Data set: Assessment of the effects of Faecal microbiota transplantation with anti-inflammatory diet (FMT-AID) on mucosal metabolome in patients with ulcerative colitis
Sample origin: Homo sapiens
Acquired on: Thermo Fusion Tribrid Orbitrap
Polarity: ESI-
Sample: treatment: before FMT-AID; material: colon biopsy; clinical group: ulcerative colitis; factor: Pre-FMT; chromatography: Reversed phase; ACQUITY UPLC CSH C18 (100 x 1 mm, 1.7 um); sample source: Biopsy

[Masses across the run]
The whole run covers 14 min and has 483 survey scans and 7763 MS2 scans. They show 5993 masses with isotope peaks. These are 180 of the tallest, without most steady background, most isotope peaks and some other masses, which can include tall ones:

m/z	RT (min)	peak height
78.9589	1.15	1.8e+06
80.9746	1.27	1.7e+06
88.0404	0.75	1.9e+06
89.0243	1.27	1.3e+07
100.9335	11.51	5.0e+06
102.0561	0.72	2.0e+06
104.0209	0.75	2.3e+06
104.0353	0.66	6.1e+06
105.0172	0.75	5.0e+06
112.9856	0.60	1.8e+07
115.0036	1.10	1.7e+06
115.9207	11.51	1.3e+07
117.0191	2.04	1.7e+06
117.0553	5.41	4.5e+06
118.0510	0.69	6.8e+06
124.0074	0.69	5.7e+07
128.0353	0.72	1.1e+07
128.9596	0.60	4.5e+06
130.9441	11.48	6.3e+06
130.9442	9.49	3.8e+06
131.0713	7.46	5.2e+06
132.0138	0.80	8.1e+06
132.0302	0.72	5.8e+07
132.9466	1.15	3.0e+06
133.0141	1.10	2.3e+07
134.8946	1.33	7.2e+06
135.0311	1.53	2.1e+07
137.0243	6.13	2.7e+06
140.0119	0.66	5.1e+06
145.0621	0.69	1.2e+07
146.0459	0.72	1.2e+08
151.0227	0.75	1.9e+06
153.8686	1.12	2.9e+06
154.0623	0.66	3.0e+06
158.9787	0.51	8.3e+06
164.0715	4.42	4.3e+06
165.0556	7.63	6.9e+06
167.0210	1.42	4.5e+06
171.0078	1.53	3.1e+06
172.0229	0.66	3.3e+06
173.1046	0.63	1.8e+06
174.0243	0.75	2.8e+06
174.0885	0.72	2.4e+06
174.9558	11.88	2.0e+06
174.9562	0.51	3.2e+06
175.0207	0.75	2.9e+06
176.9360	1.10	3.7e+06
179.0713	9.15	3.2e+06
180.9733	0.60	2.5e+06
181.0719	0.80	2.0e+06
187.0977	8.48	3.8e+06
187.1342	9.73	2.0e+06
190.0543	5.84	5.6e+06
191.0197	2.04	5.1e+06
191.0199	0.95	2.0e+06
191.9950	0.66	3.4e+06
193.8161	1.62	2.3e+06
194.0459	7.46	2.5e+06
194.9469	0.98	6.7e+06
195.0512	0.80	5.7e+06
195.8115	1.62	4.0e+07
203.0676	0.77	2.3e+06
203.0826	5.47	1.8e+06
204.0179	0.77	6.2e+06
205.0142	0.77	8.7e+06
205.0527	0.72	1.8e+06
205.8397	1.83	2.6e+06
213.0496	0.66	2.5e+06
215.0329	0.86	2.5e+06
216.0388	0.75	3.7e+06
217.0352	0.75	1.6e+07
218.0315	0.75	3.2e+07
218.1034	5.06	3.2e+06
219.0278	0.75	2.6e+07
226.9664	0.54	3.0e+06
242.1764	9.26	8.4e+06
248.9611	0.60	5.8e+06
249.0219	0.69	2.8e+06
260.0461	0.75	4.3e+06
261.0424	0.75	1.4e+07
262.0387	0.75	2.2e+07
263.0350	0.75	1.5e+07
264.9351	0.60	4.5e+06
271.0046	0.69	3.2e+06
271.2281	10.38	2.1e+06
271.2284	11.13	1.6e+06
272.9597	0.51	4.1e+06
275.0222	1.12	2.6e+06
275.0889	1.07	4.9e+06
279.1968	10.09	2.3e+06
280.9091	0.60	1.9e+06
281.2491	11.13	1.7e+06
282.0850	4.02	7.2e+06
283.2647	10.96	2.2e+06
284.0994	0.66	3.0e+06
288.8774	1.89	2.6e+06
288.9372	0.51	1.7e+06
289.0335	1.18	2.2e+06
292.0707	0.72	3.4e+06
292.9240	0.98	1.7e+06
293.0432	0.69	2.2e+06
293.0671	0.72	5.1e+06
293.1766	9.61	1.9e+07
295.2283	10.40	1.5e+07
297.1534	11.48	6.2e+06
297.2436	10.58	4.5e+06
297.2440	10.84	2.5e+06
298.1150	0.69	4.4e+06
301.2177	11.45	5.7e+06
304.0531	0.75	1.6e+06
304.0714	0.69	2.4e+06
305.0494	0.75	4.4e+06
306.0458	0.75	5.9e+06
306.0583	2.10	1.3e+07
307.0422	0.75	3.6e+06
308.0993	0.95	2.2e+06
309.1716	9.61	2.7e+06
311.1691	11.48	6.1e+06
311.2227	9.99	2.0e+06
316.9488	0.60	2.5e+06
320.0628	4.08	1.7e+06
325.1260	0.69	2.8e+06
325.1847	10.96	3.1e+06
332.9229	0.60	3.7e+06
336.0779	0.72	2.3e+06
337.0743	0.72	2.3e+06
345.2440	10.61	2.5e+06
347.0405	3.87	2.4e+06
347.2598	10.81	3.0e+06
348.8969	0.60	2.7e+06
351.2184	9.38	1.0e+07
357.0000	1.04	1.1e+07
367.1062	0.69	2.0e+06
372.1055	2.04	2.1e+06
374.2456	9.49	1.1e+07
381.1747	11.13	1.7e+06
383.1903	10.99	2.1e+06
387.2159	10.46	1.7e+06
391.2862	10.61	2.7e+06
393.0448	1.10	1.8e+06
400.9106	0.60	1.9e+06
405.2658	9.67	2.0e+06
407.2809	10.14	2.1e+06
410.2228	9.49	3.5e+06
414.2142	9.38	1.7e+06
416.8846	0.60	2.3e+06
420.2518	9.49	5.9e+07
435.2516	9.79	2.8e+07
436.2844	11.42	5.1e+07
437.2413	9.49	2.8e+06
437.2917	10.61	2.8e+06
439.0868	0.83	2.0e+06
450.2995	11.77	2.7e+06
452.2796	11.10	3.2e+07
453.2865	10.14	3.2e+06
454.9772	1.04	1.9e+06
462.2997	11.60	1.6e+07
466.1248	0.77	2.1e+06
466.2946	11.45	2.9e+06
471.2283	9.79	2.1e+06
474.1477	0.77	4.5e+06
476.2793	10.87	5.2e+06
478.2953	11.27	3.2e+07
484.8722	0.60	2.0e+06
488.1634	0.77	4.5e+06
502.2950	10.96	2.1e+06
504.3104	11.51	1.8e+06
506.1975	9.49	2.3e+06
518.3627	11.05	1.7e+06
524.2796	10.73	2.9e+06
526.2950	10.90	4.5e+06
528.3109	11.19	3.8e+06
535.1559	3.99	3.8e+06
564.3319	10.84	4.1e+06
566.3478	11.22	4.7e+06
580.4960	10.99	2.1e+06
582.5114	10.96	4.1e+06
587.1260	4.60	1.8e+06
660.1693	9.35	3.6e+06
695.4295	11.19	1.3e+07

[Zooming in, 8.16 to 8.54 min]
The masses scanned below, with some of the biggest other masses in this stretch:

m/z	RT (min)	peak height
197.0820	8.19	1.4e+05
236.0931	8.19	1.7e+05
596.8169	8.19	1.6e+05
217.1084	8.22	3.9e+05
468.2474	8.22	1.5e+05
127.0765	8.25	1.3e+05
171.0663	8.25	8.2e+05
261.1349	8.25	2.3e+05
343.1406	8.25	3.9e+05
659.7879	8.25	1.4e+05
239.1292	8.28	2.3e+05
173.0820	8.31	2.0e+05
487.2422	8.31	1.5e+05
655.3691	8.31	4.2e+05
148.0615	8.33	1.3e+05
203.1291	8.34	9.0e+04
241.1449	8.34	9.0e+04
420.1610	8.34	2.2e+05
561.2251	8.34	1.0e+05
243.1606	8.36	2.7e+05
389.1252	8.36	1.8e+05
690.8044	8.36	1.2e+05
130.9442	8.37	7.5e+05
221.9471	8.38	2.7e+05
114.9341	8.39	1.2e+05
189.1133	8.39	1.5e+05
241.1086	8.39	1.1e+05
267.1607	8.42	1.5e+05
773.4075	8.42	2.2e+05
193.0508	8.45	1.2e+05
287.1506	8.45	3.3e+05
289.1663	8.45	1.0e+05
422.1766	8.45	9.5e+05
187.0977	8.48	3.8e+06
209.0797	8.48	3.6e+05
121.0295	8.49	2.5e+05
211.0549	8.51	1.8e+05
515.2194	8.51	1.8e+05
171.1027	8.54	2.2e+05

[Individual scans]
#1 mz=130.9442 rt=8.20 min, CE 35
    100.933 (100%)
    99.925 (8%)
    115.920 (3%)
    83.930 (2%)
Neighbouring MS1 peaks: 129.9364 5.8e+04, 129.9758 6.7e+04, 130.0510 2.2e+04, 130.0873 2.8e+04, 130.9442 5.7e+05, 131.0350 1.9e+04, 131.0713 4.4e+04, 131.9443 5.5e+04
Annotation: Likely inorganic or metal-containing ion.

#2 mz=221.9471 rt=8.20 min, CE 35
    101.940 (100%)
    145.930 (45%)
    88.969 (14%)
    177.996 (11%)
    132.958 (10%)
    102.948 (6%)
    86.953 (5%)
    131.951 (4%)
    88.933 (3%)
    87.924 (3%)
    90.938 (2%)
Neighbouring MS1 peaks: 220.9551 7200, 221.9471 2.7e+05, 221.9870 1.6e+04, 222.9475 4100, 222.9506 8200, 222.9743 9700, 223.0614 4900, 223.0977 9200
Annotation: Likely inorganic or metal-containing ion.

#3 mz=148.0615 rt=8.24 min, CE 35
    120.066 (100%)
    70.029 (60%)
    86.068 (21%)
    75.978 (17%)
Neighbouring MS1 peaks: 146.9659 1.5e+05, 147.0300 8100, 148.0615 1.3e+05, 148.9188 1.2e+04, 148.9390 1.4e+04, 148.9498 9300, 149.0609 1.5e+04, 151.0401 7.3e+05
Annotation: Tentative composition C5H10NO4-.
Annotated peaks: 70.029: C3H4NO- (C2H6O3 lost); 120.066: C4H10NO3- (CO lost)

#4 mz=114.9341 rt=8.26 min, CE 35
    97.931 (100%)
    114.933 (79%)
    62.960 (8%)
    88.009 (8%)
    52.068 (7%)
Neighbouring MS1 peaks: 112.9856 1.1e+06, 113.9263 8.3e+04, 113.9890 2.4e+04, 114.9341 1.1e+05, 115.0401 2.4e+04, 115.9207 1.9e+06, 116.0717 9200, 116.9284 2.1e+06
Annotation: Likely inorganic or metal-containing ion.

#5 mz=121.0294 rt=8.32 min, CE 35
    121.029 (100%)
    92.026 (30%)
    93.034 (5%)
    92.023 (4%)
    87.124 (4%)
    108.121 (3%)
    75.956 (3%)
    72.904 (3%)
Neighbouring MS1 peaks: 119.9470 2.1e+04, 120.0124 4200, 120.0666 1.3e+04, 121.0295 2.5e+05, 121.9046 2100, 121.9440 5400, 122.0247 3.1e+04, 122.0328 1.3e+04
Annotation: Ion C7H5O2-, likely [M-H]- of C7H6O2; structure open.
Annotated peaks: 92.026: C6H4O-•; 93.034: C6H5O- (CO lost); 121.029: C7H5O2- precursor
Structure candidates for C7H6O2 [M-H]-, most likely first: 4-hydroxybenzaldehyde, O=Cc1ccc(O)cc1 (0.47); 3-Hydroxybenzaldehyde, O=Cc1cccc(O)c1 (0.12); 2-Hydroxybenzaldehyde, O=Cc1ccccc1O (0.07); other (0.34)

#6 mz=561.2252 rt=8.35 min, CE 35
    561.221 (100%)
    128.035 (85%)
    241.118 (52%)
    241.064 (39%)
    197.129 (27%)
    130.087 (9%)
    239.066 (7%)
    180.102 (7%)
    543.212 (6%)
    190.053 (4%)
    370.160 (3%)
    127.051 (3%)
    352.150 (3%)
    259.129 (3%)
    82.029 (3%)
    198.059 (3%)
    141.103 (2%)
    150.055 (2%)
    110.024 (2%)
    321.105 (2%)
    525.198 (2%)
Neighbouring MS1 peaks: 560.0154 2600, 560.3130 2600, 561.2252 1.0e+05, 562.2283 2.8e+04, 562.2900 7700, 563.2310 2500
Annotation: Formula candidates: C31H33N2O8-, score 0.69. The first would be C31H34N2O8 as [M-H]-. Under C31H33N2O8-: fragments: 543.212 C31H31N2O7-, 241.118 C11H17N2O4-, 239.066 C10H11N2O5-, 197.129 C10H17N2O2-, 180.102 C10H14NO2-, 130.087 C6H12NO2-, 128.035 C5H6NO3-.

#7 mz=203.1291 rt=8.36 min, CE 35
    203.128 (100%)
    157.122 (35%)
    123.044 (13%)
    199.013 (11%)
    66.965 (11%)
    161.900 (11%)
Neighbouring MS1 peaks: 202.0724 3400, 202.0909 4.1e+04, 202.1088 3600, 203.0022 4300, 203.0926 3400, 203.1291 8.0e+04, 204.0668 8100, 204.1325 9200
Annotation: The ion is C10H19O4-.
Annotated peaks: 123.044: C7H7O2-; 157.122: C9H17O2- (CH2O2 lost); 203.128: C10H19O4- precursor

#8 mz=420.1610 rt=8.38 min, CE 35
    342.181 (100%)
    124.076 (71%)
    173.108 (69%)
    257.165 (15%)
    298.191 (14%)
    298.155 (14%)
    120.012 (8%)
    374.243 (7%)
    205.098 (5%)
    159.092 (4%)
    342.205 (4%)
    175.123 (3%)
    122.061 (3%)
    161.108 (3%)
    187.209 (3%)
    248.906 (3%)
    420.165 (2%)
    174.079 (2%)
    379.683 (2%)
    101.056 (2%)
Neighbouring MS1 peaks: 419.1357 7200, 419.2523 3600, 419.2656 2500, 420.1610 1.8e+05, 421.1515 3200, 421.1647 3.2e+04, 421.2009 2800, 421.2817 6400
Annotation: Formula candidates: C20H26N3O5S-, score 0.53. The first would be C20H27N3O5S as [M-H]-. Under C20H26N3O5S-: assigned product ions: 342.181 C19H24N3O3-, 298.191 C18H24N3O-, 298.155 C17H20N3O2-, 257.165 C16H21N2O-, 205.098 C11H13N2O2-, 173.108 C11H13N2-, 159.092 C10H11N2-, 124.076 C7H10NO-, 120.012 C3H6NO2S-.

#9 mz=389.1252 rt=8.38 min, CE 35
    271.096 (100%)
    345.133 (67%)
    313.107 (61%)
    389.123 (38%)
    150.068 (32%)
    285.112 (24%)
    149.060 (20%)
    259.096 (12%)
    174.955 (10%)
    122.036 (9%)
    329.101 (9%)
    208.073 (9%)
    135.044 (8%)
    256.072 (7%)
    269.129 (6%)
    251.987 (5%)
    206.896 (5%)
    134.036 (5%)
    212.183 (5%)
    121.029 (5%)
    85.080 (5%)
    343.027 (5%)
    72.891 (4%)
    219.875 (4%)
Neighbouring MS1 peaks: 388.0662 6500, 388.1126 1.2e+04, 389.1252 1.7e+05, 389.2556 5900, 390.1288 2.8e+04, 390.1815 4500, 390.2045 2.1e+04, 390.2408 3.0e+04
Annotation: Ion C20H21O8-, likely [M-H]- of C20H22O8; structure open.
Annotated peaks: 121.029: C7H5O2-; 135.044: C8H7O2-; 149.060: C9H9O2-; 150.068: C9H10O2-•; 259.096: C15H15O4-; 271.096: C16H15O4-; 285.112: C17H17O4-; 313.107: C18H17O5- (C2H4O3 lost); 329.101: C18H17O6- (C2H4O2 lost); 345.133: C19H21O6- (CO2 lost); 389.123: C20H21O8- precursor

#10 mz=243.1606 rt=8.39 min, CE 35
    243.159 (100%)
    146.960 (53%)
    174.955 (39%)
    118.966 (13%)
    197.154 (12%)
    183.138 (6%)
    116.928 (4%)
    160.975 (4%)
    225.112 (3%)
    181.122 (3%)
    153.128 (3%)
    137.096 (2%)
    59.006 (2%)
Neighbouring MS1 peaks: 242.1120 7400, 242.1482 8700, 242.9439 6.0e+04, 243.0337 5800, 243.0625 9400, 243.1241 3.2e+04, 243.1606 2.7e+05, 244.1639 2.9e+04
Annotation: Tentative composition C13H23O4-. This ion alone may not settle the call.

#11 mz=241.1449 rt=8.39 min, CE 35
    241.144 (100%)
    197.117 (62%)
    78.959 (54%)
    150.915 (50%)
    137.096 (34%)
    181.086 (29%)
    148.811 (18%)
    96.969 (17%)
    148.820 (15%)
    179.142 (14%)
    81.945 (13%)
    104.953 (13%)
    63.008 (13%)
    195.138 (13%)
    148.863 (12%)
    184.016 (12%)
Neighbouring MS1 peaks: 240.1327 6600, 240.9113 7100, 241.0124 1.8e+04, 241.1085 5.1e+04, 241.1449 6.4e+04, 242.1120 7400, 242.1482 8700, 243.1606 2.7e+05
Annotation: Tentative composition C13H21O4-. The spectrum may be mixed.

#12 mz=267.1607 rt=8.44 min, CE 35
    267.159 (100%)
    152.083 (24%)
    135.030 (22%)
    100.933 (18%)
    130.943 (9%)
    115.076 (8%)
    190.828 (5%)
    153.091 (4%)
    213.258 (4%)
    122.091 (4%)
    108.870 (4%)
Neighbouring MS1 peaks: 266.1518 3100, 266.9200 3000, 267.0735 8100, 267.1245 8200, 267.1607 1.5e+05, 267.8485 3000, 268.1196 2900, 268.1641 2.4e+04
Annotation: Tentative composition C15H23O4-.

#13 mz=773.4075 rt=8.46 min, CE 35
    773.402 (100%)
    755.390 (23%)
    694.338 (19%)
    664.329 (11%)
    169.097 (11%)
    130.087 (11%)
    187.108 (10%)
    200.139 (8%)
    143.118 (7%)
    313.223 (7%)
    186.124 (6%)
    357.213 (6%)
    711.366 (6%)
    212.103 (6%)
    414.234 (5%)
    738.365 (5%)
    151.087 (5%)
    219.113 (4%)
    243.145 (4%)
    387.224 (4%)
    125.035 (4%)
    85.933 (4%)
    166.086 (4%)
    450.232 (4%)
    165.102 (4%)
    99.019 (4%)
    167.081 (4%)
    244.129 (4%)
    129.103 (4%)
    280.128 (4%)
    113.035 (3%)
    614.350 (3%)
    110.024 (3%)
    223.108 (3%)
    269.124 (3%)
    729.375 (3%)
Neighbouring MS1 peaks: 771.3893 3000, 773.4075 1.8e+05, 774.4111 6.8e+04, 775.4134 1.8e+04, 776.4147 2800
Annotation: Precursor loses H2O to 755.390, H2O + NH3 to 738.365.

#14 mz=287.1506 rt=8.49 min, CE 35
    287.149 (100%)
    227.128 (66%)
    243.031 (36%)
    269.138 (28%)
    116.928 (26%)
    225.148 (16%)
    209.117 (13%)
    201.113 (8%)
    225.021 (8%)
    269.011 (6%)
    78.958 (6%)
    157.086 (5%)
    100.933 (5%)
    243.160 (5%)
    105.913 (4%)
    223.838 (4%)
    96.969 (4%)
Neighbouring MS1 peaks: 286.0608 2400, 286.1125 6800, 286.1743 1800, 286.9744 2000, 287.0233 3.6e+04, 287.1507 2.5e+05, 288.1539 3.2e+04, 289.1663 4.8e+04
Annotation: The ion is C14H23O6-.
Annotated peaks: 157.086: C8H13O3-; 201.113: C10H17O4- (C4H6O2 lost); 209.117: C12H17O3- (C2H6O3 lost); 225.148: C13H21O3- (CH2O3 lost); 227.128: C12H19O4- (C2H4O2 lost); 243.160: C13H23O4- (CO2 lost); 269.138: C14H21O5- (H2O lost); 287.149: C14H23O6- precursor

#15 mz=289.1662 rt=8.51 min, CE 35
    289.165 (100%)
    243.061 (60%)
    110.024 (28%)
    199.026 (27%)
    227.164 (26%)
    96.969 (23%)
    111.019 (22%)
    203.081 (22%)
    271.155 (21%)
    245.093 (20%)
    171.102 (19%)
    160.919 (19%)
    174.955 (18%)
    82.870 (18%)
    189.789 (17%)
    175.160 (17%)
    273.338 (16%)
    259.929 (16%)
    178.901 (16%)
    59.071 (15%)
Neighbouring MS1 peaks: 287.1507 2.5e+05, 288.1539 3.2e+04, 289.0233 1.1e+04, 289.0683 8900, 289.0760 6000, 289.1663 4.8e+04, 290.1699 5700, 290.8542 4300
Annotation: Tentative composition C14H25O6-. A better scan would help confirm this. Much of the strong signal is not assigned to this ion.

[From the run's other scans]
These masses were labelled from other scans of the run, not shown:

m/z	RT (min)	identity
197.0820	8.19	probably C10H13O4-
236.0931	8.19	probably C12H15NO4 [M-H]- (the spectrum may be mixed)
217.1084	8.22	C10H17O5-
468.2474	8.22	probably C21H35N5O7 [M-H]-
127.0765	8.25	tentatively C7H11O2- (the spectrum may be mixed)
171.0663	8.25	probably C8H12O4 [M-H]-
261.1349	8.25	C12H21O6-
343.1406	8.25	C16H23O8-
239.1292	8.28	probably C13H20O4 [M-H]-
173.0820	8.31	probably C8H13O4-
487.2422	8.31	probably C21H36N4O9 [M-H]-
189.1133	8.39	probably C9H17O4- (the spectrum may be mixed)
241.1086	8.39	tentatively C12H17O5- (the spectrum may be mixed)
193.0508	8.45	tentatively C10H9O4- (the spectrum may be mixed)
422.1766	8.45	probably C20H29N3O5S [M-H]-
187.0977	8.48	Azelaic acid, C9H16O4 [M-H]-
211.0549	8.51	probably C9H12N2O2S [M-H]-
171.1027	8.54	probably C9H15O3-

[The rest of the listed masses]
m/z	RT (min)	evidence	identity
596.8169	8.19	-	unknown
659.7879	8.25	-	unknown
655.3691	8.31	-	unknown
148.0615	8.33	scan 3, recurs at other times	tentatively C5H10NO4- (perhaps background, or a peak's tail)
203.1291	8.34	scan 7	C10H19O4-
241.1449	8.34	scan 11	tentatively C13H21O4- (the spectrum may be mixed)
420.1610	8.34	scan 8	unknown
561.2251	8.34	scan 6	unknown
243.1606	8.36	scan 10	tentatively C13H23O4-
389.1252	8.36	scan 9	probably C20H22O8 [M-H]-
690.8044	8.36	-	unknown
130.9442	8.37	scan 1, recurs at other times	probably an inorganic or metal-containing ion (perhaps background, or a peak's tail)
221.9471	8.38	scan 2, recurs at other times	probably an inorganic or metal-containing ion (perhaps background, or a peak's tail)
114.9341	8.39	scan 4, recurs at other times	probably an inorganic or metal-containing ion (perhaps background, or a peak's tail)
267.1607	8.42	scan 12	tentatively C15H23O4-
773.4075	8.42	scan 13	unknown
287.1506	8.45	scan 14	C14H23O6-
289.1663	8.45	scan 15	tentatively C14H25O6- (the spectrum may be mixed)
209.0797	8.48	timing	probably [M+Na-2H]- of the molecule that gives 187.0977 (Azelaic acid)
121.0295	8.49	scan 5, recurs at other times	probably C7H6O2 [M-H]- (perhaps background, or a peak's tail)
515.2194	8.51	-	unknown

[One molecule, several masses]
- At 8.48 min, 2 masses probably come from one molecule, Azelaic acid (C9H16O4): 187.0977 [M-H]- and 209.0797 [M+Na-2H]-.